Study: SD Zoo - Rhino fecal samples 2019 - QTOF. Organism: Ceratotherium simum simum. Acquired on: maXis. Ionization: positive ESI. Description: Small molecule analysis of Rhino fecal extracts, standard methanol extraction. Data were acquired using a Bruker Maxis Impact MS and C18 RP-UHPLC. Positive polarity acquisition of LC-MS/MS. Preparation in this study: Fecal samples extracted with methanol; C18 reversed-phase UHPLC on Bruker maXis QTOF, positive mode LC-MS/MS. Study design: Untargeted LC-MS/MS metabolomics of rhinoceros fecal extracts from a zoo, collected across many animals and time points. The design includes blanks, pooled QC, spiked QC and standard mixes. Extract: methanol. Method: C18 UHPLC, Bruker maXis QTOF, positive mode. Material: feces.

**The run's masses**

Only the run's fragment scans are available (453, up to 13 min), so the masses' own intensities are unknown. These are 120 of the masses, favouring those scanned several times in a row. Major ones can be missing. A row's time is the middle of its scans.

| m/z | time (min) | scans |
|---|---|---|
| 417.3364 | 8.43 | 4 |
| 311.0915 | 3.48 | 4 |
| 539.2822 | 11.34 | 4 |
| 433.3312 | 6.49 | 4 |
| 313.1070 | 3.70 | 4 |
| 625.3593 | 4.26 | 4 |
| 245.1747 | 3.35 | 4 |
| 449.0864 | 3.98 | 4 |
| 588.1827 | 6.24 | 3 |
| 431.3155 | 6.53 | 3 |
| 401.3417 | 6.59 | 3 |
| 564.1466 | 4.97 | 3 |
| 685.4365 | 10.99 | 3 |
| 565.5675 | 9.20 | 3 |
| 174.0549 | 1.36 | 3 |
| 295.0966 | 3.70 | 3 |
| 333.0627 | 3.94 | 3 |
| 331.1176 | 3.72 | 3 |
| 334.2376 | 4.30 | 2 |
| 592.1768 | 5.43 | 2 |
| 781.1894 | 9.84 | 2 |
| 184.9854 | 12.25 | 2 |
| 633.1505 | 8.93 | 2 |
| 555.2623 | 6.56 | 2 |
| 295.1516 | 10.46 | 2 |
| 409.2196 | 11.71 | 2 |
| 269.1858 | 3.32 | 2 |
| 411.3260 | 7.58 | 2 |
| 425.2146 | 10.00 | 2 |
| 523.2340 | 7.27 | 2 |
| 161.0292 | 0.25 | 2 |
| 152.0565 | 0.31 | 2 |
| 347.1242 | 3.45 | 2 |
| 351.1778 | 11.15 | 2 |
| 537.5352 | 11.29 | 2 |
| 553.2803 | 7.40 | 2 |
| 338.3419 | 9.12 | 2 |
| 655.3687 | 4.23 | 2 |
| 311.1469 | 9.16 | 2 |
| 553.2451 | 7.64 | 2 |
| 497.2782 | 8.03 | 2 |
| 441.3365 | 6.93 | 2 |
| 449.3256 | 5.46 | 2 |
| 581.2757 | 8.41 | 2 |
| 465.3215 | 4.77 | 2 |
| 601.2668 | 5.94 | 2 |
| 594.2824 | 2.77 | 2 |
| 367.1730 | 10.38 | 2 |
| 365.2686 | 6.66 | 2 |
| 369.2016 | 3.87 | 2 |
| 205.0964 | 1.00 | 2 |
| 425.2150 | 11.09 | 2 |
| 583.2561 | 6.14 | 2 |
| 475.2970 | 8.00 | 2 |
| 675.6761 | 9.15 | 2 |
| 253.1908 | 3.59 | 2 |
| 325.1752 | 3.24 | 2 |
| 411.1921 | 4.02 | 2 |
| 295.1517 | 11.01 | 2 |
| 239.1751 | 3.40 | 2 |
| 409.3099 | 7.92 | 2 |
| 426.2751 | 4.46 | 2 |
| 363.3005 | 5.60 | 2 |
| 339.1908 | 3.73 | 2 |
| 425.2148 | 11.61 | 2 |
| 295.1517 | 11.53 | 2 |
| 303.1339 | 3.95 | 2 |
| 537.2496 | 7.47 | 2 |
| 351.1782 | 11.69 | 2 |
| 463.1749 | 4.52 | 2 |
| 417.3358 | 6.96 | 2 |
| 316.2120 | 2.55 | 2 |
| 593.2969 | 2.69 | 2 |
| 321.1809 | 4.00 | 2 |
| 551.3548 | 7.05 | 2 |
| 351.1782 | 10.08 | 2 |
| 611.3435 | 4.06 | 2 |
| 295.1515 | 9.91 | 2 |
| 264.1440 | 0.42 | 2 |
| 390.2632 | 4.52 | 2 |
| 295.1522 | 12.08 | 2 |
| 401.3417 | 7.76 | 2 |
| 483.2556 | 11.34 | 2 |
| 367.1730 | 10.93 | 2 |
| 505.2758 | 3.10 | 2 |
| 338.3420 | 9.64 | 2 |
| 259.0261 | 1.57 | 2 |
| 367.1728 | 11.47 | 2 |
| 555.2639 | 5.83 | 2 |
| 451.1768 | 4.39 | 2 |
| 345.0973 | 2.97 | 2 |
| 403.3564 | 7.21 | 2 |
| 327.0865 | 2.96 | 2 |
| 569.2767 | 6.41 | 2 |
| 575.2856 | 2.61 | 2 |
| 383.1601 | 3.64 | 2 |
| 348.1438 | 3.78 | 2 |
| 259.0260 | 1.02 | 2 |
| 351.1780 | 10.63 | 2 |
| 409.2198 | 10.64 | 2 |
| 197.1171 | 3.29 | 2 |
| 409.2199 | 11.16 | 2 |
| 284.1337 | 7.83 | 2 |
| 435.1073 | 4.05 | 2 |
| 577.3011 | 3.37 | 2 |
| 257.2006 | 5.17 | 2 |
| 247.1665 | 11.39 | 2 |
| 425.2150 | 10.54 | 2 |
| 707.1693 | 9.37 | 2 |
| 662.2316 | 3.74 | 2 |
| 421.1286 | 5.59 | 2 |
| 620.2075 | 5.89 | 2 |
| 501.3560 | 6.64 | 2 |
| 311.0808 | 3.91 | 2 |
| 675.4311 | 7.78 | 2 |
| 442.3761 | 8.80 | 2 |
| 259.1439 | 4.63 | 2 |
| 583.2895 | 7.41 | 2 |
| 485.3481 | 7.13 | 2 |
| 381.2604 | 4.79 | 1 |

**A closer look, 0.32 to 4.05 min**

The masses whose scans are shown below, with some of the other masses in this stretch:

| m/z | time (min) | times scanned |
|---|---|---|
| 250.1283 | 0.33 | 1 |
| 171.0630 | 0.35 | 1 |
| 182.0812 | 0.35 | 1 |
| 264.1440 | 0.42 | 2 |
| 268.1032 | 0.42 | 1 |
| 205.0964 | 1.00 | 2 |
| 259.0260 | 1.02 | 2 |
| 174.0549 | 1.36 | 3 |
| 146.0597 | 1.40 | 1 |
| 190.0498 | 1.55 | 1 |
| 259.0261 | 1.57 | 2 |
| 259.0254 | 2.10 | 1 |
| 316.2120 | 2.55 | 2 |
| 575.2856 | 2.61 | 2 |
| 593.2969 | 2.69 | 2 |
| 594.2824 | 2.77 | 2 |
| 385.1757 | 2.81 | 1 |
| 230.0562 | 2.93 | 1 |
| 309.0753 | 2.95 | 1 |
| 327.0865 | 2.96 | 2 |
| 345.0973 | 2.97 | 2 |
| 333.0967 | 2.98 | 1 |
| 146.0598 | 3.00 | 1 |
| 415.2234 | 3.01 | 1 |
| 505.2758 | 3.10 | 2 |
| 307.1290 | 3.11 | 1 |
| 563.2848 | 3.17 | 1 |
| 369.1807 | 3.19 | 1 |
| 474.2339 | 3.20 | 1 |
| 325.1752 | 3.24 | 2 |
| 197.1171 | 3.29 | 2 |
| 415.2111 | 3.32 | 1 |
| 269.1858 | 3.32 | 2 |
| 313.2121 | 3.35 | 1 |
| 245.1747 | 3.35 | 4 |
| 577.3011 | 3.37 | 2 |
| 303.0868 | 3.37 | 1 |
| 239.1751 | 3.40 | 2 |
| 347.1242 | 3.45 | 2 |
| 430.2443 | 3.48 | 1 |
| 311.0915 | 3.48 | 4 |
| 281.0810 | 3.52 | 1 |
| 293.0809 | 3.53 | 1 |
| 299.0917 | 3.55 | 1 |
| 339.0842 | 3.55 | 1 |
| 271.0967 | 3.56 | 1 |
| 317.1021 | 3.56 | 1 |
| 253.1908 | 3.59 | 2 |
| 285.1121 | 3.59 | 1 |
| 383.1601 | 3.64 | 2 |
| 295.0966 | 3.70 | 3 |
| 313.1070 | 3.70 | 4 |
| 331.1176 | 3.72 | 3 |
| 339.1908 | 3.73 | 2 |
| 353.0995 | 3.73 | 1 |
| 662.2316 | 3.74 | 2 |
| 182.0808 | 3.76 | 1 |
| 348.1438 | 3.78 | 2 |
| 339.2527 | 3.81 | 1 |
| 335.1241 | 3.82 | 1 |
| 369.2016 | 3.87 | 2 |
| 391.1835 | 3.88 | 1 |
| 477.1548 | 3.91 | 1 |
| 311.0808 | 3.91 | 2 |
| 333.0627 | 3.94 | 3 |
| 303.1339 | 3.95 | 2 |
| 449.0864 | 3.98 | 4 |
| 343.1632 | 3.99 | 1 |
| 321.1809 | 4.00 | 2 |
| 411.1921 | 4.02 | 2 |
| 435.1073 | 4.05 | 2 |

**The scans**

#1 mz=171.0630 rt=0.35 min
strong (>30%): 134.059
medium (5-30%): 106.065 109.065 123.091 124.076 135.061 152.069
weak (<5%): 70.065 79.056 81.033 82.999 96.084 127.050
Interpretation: Low-mass fragments fit 106.065 C7H8N+.

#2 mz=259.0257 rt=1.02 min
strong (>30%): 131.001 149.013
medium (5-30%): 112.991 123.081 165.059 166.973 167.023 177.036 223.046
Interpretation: Reads as metal adduct ion.

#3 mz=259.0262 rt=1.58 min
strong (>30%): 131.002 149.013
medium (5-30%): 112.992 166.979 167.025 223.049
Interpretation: Reads as metal adduct ion.

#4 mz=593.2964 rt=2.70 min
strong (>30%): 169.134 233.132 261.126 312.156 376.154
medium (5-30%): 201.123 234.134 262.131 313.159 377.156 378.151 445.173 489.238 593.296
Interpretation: Tentative formulas, best first: C32H41N4O7+ 0.31. Low-mass fragments fit 169.134 C9H17N2O+.

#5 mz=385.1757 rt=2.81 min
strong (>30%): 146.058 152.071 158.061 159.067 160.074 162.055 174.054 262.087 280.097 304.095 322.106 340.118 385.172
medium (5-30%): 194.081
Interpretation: Ion C21H25N2O5+, likely [M+H]+ of C21H24N2O5; structure open.
Assigned peaks:
m/z 385.172 precursor
m/z 340.118 C19H18NO5+ (loss of C2H7N)
m/z 322.106 C19H16NO4+
m/z 304.095 C19H14NO3+
m/z 280.097 C17H14NO3+
m/z 194.081 C10H12NO3+
m/z 174.054 C10H8NO2+
m/z 162.055 C9H8NO2+
m/z 159.067 C10H9NO+•
m/z 158.061 C10H8NO+

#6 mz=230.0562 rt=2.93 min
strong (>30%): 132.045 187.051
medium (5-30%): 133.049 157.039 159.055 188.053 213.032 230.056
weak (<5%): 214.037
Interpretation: Ion C11H8N3O3+, likely [M+H]+ of C11H7N3O3; structure open.
Assigned peaks:
m/z 230.056 precursor
m/z 187.051 C10H7N2O2+ (loss of HNCO)
m/z 159.055 C9H7N2O+ (loss of C2HNO2)
m/z 157.039 C9H5N2O+ (loss of C2H3NO2)
m/z 132.045 C8H6NO+ (loss of C3H2N2O2)
Chance of each structure for C11H7N3O3 [M+H]+:
8-hydroxy-1H-pyrimido[4,5-b]quinoline-2,4-dione, O=c1[nH]c(=O)c2cc3ccc(O)cc3nc2[nH]1 (0.19)
not listed (0.81)

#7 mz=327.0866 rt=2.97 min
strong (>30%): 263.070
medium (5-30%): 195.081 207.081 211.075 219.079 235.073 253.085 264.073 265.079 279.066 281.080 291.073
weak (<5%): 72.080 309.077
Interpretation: Composition C18H15O6+; not identified further. This scan alone may not settle the call.
Assigned peaks:
m/z 309.077 C18H13O5+ (loss of H2O)
m/z 281.080 C17H13O4+ (loss of CH2O2)
m/z 279.066 C17H11O4+ (loss of CH4O2)
m/z 263.070 C17H11O3+ (loss of CH2O2 + H2O)
m/z 253.085 C16H13O3+ (loss of C2H2O3)
m/z 219.079 C16H11O+
m/z 211.075 C14H11O2+

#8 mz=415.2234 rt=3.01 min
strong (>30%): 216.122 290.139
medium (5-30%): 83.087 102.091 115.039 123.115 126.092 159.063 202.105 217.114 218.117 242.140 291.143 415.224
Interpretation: Low-mass fragments fit 115.039 C5H7O3+, 102.091 C5H12NO+.

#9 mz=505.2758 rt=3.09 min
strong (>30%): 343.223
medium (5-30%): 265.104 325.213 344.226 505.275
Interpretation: Tentative formulas, best first: C24H45N2O5S2+ 0.24. Neutral losses: C6H10O5 to 343.223.

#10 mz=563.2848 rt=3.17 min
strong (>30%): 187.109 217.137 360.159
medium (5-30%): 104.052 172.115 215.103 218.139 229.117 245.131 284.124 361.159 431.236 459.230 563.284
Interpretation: Tentative composition C23H43N6O8S+.
Assigned peaks:
m/z 563.284 precursor
m/z 360.159 C15H26N3O5S+
m/z 284.124 C12H18N3O5+
m/z 229.117 C10H17N2O4+
m/z 217.137 C10H21N2OS+
m/z 172.115 C9H18NS+
m/z 104.052 C4H10NS+

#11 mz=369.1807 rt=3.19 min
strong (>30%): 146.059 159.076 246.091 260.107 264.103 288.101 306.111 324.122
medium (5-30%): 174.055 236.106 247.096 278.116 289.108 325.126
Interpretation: Ion C21H25N2O4+, likely [M+H]+ of C21H24N2O4; structure open.
Assigned peaks:
m/z 324.122 C19H18NO4+ (loss of C2H7N)
m/z 306.111 C19H16NO3+
m/z 289.108 C19H15NO2+•
m/z 288.101 C19H14NO2+
m/z 278.116 C18H16NO2+ (loss of C3H9NO2)
m/z 264.103 C17H14NO2+
m/z 260.107 C18H14NO+
m/z 236.106 C16H14NO+
m/z 174.055 C10H8NO2+
m/z 159.076 C6H11N2O3+
m/z 146.059 C9H8NO+

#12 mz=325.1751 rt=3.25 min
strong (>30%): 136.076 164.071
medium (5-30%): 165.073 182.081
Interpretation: Tentative composition C16H25N2O5+. This scan alone may not settle the call.
Assigned peaks:
m/z 182.081 C9H12NO3+
m/z 164.071 C9H10NO2+
m/z 136.076 C8H10NO+

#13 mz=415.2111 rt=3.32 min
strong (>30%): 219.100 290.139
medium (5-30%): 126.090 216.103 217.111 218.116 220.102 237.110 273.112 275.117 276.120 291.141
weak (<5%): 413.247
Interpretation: Tentative composition C22H32NaO6+. Another ion of the same compound would help confirm this. Some main peaks are unassigned, so the spectrum may be mixed.

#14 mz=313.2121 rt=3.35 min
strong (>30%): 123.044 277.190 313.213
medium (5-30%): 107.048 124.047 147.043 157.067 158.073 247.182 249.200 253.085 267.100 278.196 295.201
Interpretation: Tentative composition C16H29N2O4+.
Assigned peaks:
m/z 313.213 precursor
m/z 295.201 C16H27N2O3+ (loss of H2O)
m/z 277.190 C16H25N2O2+ (loss of 2 H2O)
m/z 158.073 C11H10O+•
m/z 123.044 C7H7O2+

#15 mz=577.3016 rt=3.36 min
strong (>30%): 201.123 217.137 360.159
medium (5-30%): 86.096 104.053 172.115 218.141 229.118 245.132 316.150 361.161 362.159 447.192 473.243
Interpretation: Ion C24H45N6O8S+, likely [M+H]+ of C24H44N6O8S; structure open.
Assigned peaks:
m/z 473.243 C21H37N4O6S+
m/z 362.159 C11H28N3O8S+
m/z 360.159 C15H26N3O5S+
m/z 316.150 C13H22N3O6+
m/z 229.118 C10H17N2O4+
m/z 217.137 C10H21N2OS+
m/z 201.123 C9H17N2O3+
m/z 172.115 C9H18NS+
m/z 104.053 C4H10NS+
m/z 86.096 C5H12N+

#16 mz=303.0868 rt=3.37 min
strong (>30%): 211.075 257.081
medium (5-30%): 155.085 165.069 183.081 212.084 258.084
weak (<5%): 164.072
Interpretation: Ion C16H15O6+, likely [M+H]+ of C16H14O6; structure open.
Assigned peaks:
m/z 257.081 C15H13O4+ (loss of CH2O2)
m/z 211.075 C14H11O2+ (loss of C2H4O4)
m/z 183.081 C13H11O+
m/z 165.069 C13H9+
m/z 155.085 C12H11+
Chance of each structure for C16H14O6 [M+H]+:
O=C(O)Cc1ccc(O)c(-c2cc(CC(=O)O)ccc2O)c1 (0.14)
2-[4-[5-(carboxymethyl)-2-hydroxyphenoxy]phenyl]acetic acid, O=C(O)Cc1ccc(Oc2cc(CC(=O)O)ccc2O)cc1 (0.12)
not listed (0.74)

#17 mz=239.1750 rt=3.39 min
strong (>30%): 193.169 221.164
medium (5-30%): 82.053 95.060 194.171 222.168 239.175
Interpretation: Ion C13H23N2O2+, likely [M+H]+ of C13H22N2O2; structure open.
Assigned peaks:
m/z 239.175 precursor
m/z 221.164 C13H21N2O+ (loss of H2O)
m/z 193.169 C12H21N2+ (loss of CH2O2)
m/z 95.060 C5H7N2+
Chance of each structure for C13H22N2O2 [M+H]+:
10-(1H-imidazol-5-yl)decanoic acid, O=C(O)CCCCCCCCCc1cnc[nH]1 (0.46)
not listed (0.54)

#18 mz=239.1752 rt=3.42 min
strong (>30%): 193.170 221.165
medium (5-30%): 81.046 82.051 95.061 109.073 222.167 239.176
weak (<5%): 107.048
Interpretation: Tentative composition C13H23N2O2+. Another ion of the same compound would help confirm this.
Assigned peaks:
m/z 239.176 precursor
m/z 221.165 C13H21N2O+ (loss of H2O)
m/z 193.170 C12H21N2+ (loss of CH2O2)
m/z 107.048 C7H7O+
m/z 95.061 C5H7N2+

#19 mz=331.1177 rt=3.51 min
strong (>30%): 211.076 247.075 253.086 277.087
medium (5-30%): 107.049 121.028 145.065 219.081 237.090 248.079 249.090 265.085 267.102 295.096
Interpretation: Ion C18H19O6+, likely [M+H]+ of C18H18O6; structure open.
Assigned peaks:
m/z 295.096 C18H15O4+ (loss of 2 H2O)
m/z 267.102 C17H15O3+ (loss of CH2O2 + H2O)
m/z 265.085 C17H13O3+
m/z 253.086 C16H13O3+ (loss of C2H6O3)
m/z 249.090 C17H13O2+
m/z 247.075 C17H11O2+
m/z 237.090 C16H13O2+ (loss of C2H6O4)
m/z 219.081 C16H11O+
m/z 145.065 C10H9O+
m/z 121.028 C7H5O2+
m/z 107.049 C7H7O+

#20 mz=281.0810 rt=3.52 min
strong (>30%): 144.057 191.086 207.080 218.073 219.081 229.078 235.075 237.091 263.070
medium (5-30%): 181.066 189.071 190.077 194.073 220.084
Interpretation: Composition C17H13O4+; not identified further. Likely class: Naphthalenes.
Assigned peaks:
m/z 263.070 C17H11O3+ (loss of H2O)
m/z 237.091 C16H13O2+ (loss of CO2)
m/z 235.075 C16H11O2+ (loss of CH2O2)
m/z 219.081 C16H11O+ (loss of CH2O3)
m/z 218.073 C16H10O+•
m/z 207.080 C15H11O+ (loss of C2H2O3)
m/z 194.073 C14H10O+•
m/z 191.086 C15H11+ (loss of C2H2O4)
m/z 190.077 C15H10+•
m/z 144.057 C10H8O+•

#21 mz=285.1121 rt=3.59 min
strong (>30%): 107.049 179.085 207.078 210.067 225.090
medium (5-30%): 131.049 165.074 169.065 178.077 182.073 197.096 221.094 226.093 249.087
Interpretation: Ion C17H17O4+, likely [M+H]+ of C17H16O4; structure open.
Assigned peaks:
m/z 225.090 C15H13O2+ (loss of C2H4O2)
m/z 210.067 C14H10O2+•
m/z 197.096 C14H13O+ (loss of C3H4O3)
m/z 182.073 C13H10O+•
m/z 179.085 C14H11+
m/z 178.077 C14H10+•
m/z 169.065 C12H9O+
m/z 131.049 C9H7O+
m/z 107.049 C7H7O+

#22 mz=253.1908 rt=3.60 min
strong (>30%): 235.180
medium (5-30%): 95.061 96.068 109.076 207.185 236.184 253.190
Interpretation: [M+H]+ of C14H24N2O2; best candidate, uncertain: 10-(1-methylimidazol-2-yl)decanoic acid, Cn1ccnc1CCCCCCCCCC(=O)O.
Assigned peaks:
m/z 253.190 precursor
m/z 235.180 C14H23N2O+ (loss of H2O)
m/z 207.185 C13H23N2+ (loss of CH2O2)
m/z 109.076 C6H9N2+
m/z 95.061 C5H7N2+
Chance of each structure for C14H24N2O2 [M+H]+:
10-(1-methylimidazol-2-yl)decanoic acid, Cn1ccnc1CCCCCCCCCC(=O)O (0.52)
not listed (0.48)

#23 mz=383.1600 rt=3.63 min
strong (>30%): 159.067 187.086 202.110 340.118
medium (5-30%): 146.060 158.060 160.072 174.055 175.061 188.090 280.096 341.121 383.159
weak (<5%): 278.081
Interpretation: Tentative formulas, best first: C21H23N2O5+ 0.78. The first would be C21H22N2O5 as [M+H]+. If C21H23N2O5+: fragments: 340.118 C19H18NO5+, 280.096 C17H14NO3+, 278.081 C17H12NO3+, 187.086 C11H11N2O+, 174.055 C10H8NO2+, 158.060 C10H8NO+, 146.060 C9H8NO+.

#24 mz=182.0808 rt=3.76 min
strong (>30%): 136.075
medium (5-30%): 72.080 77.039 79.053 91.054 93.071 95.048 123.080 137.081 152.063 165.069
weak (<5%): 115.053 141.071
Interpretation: Composition C9H12NO3+; not identified further.
Assigned peaks:
m/z 136.075 C8H10NO+ (loss of CH2O2)
m/z 123.080 C8H11O+ (loss of CHNO2)
m/z 93.071 C7H9+ (loss of C2H3NO3)
m/z 91.054 C7H7+ (loss of C2H5NO3)
m/z 79.053 C6H7+
m/z 77.039 C6H5+

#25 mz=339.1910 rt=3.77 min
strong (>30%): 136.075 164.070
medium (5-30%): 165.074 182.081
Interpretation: Tentative formulas, best first: C17H27N2O5+ 0.53. If C17H27N2O5+: assigned product ions: 182.081 C9H12NO3+, 164.070 C9H10NO2+, 136.075 C8H10NO+.

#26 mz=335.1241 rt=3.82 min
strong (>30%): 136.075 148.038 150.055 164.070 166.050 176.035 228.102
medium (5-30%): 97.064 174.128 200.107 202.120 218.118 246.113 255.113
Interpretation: Composition C16H19N2O6+; not identified further.
Assigned peaks:
m/z 255.113 C15H15N2O2+ (loss of CH4O4)
m/z 228.102 C14H14NO2+
m/z 218.118 C13H16NO2+
m/z 200.107 C13H14NO+
m/z 176.035 C9H6NO3+
m/z 174.128 C12H16N+
m/z 166.050 C8H8NO3+
m/z 164.070 C9H10NO2+
m/z 150.055 C8H8NO2+
m/z 148.038 C8H6NO2+
m/z 136.075 C8H10NO+
m/z 97.064 C6H9O+

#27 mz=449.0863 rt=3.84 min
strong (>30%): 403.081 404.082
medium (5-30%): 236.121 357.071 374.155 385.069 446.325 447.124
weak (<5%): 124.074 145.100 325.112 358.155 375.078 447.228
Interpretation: Tentative composition C24H17O9+.
Assigned peaks:
m/z 403.081 C23H15O7+ (loss of CH2O2)
m/z 385.069 C23H13O6+ (loss of CH2O2 + H2O)

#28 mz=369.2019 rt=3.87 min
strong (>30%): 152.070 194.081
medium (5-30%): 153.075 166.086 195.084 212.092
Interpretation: Tentative formulas, best first: C18H29N2O6+ 0.64. If C18H29N2O6+: fragments: 212.092 C10H14NO4+, 194.081 C10H12NO3+, 166.086 C9H12NO2+, 152.070 C8H10NO2+.

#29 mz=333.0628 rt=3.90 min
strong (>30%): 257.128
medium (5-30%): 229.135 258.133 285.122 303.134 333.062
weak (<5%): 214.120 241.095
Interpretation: Composition C12H14N4NaO4S+; not identified further. Another ion of the same compound would help confirm this. Some main peaks are unassigned, so the spectrum may be mixed.

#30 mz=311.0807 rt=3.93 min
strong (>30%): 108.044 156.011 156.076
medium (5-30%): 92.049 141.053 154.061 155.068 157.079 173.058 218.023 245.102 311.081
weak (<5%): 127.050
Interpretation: Composition C12H15N4O4S+; not identified further. Likely class: Benzene and substituted derivatives.
Assigned peaks:
m/z 311.081 precursor
m/z 245.102 C12H13N4O2+ (loss of H2O2S)
m/z 218.023 C6H8N3O4S+ (loss of C6H7N)
m/z 156.076 C6H10N3O2+
m/z 156.011 C6H6NO2S+
m/z 154.061 C6H8N3O2+
m/z 127.050 C5H7N2O2+
m/z 108.044 C6H6NO+
m/z 92.049 C6H6N+

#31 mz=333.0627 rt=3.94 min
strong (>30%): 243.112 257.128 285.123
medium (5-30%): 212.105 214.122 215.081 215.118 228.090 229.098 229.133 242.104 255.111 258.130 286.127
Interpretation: Composition C12H14N4NaO4S+; not identified further. Another ion of the same compound would help confirm this. Some main peaks are unassigned, so the spectrum may be mixed.

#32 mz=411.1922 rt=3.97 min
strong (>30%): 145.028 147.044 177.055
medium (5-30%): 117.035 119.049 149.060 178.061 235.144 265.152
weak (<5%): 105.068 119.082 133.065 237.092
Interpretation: Likely COc1cc(C=CC(=O)NCCCCNC(=O)C=Cc2ccc(O)cc2)ccc1O (C23H26N2O5, [M+H]+). Likely class: Cinnamic acids and derivatives.
Assigned peaks:
m/z 237.092 C16H13O2+
m/z 235.144 C13H19N2O2+
m/z 177.055 C10H9O3+ feruloyl acylium
m/z 149.060 C9H9O2+
m/z 147.044 C9H7O2+ coumaroyl acylium
m/z 145.028 C9H5O2+
m/z 133.065 C9H9O+
m/z 119.082 C4H11N2O2+
m/z 119.049 C8H7O+
Chance of each structure for C23H26N2O5 [M+H]+:
COc1cc(C=CC(=O)NCCCCNC(=O)C=Cc2ccc(O)cc2)ccc1O (0.71)
Coumaroyl feruloylputrescine, COc1cc(C=CC(=O)N(CCCCN)C(=O)C=Cc2ccc(O)cc2)ccc1O (0.04)
not listed (0.25)

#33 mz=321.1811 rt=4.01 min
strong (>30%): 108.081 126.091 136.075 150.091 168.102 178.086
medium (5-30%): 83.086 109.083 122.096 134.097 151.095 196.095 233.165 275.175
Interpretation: Ion C17H25N2O4+, likely [M+H]+ of C17H24N2O4; structure open.
Assigned peaks:
m/z 275.175 C16H23N2O2+ (loss of CH2O2)
m/z 233.165 C14H21N2O+ (loss of C3H4O3)
m/z 178.086 C10H12NO2+
m/z 168.102 C9H14NO2+
m/z 150.091 C9H12NO+
m/z 136.075 C8H10NO+
m/z 134.097 C9H12N+
m/z 126.091 C7H12NO+
m/z 122.096 C8H12N+
m/z 108.081 C7H10N+
m/z 83.086 C6H11+

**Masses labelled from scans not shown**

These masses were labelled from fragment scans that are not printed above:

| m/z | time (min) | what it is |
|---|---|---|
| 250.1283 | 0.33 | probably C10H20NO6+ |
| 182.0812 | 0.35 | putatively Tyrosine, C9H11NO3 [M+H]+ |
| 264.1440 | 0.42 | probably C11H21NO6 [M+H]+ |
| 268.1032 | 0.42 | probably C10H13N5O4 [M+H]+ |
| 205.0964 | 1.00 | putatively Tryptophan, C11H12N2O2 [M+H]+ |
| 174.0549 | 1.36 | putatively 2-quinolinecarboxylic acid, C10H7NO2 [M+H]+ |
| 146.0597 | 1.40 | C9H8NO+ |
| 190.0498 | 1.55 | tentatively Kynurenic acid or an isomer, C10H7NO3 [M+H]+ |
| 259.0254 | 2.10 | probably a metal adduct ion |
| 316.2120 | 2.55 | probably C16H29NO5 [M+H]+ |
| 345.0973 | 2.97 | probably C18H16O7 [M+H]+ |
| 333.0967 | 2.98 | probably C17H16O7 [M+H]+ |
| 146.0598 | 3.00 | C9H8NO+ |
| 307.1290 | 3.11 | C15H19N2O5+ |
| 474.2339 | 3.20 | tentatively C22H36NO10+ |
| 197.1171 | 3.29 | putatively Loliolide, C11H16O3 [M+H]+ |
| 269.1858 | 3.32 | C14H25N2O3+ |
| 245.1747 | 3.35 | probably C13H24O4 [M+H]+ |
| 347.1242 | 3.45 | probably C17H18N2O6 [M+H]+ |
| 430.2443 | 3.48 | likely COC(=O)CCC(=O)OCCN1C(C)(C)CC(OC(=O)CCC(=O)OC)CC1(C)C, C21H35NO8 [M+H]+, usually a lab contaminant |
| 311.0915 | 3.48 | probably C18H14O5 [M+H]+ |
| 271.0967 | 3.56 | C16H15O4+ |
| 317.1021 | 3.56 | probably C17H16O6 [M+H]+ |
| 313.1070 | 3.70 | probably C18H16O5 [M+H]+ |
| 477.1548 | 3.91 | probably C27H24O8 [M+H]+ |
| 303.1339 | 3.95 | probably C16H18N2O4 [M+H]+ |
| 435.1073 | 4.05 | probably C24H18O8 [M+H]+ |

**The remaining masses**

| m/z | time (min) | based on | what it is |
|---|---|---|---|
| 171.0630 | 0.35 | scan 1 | no label |
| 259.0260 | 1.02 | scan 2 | probably a metal adduct ion |
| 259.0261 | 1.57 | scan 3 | probably a metal adduct ion |
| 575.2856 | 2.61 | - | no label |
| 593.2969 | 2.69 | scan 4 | no label |
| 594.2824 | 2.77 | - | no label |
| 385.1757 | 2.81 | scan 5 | probably C21H24N2O5 [M+H]+ |
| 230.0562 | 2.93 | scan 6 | probably C11H7N3O3 [M+H]+ |
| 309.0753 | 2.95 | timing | probably [M+H-2H2O]+ of the molecule that gives 345.0973 (C18H16O7) |
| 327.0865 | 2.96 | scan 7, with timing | probably [M+H-H2O]+ of the molecule that gives 345.0973 (C18H16O7) |
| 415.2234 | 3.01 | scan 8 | no label |
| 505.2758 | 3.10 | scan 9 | no label |
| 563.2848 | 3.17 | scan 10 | tentatively C23H43N6O8S+ |
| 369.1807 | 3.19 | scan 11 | probably C21H24N2O4 [M+H]+ |
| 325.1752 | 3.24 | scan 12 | tentatively C16H25N2O5+ |
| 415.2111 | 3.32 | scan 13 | tentatively C22H32NaO6+ (the spectrum may be mixed) |
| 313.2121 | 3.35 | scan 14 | tentatively C16H29N2O4+ |
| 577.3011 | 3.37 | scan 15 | probably C24H44N6O8S [M+H]+ |
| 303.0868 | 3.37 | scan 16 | probably C16H14O6 [M+H]+ |
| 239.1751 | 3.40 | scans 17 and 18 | probably C13H22N2O2 [M+H]+ |
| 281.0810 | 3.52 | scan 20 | C17H13O4+ |
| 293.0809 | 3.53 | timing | probably [M+H-H2O]+ of the molecule that gives 311.0915 (C18H14O5) |
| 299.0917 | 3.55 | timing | probably [M+H-H2O]+ of the molecule that gives 317.1021 (C17H16O6) |
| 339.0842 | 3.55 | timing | probably [M+Na]+ of the molecule that gives 317.1021 (C17H16O6) |
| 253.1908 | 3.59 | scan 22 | tentatively 10-(1-methylimidazol-2-yl)decanoic acid, C14H24N2O2 [M+H]+ |
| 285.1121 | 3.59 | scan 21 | probably C17H16O4 [M+H]+ |
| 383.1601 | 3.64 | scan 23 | no label |
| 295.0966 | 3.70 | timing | probably [M+H-2H2O]+ of the molecule that gives 331.1176 (C18H18O6) |
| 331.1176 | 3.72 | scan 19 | probably C18H18O6 [M+H]+ |
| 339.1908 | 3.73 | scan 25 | no label |
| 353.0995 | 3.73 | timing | probably [M+Na]+ of the molecule that gives 331.1176 (C18H18O6) |
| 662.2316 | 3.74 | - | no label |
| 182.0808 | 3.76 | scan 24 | C9H12NO3+ |
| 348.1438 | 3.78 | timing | probably [M+NH4]+ of the molecule that gives 331.1176 (C18H18O6) |
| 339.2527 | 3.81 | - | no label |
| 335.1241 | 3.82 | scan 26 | C16H19N2O6+ |
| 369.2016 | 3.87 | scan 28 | no label |
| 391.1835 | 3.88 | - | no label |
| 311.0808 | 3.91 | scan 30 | C12H15N4O4S+ |
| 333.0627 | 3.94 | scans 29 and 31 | probably C12H14N4NaO4S+ (the spectrum may be mixed) |
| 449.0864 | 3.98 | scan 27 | tentatively C24H17O9+ |
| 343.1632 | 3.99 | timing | probably [M+Na]+ of the molecule that gives 321.1809 (C17H24N2O4) |
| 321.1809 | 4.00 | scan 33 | probably C17H24N2O4 [M+H]+ |
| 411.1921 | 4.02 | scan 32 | likely COc1cc(C=CC(=O)NCCCCNC(=O)C=Cc2ccc(O)cc2)ccc1O, C23H26N2O5 [M+H]+ |

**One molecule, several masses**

- At 2.97 min, 3 masses probably come from one molecule, C18H16O7: 345.0973 [M+H]+, 327.0865 [M+H-H2O]+ and 309.0753 [M+H-2H2O]+.
- At 3.48 min, 2 masses probably come from one molecule, C18H14O5: 311.0915 [M+H]+ and 293.0809 [M+H-H2O]+.
- At 3.56 min, 3 masses probably come from one molecule, C17H16O6: 317.1021 [M+H]+, 339.0842 [M+Na]+ and 299.0917 [M+H-H2O]+.
- At 3.72 min, 4 masses probably come from one molecule, C18H18O6: 331.1176 [M+H]+, 353.0995 [M+Na]+, 348.1438 [M+NH4]+ and 295.0966 [M+H-2H2O]+.
- At 4.00 min, 2 masses probably come from one molecule, C17H24N2O4: 321.1809 [M+H]+ and 343.1632 [M+Na]+.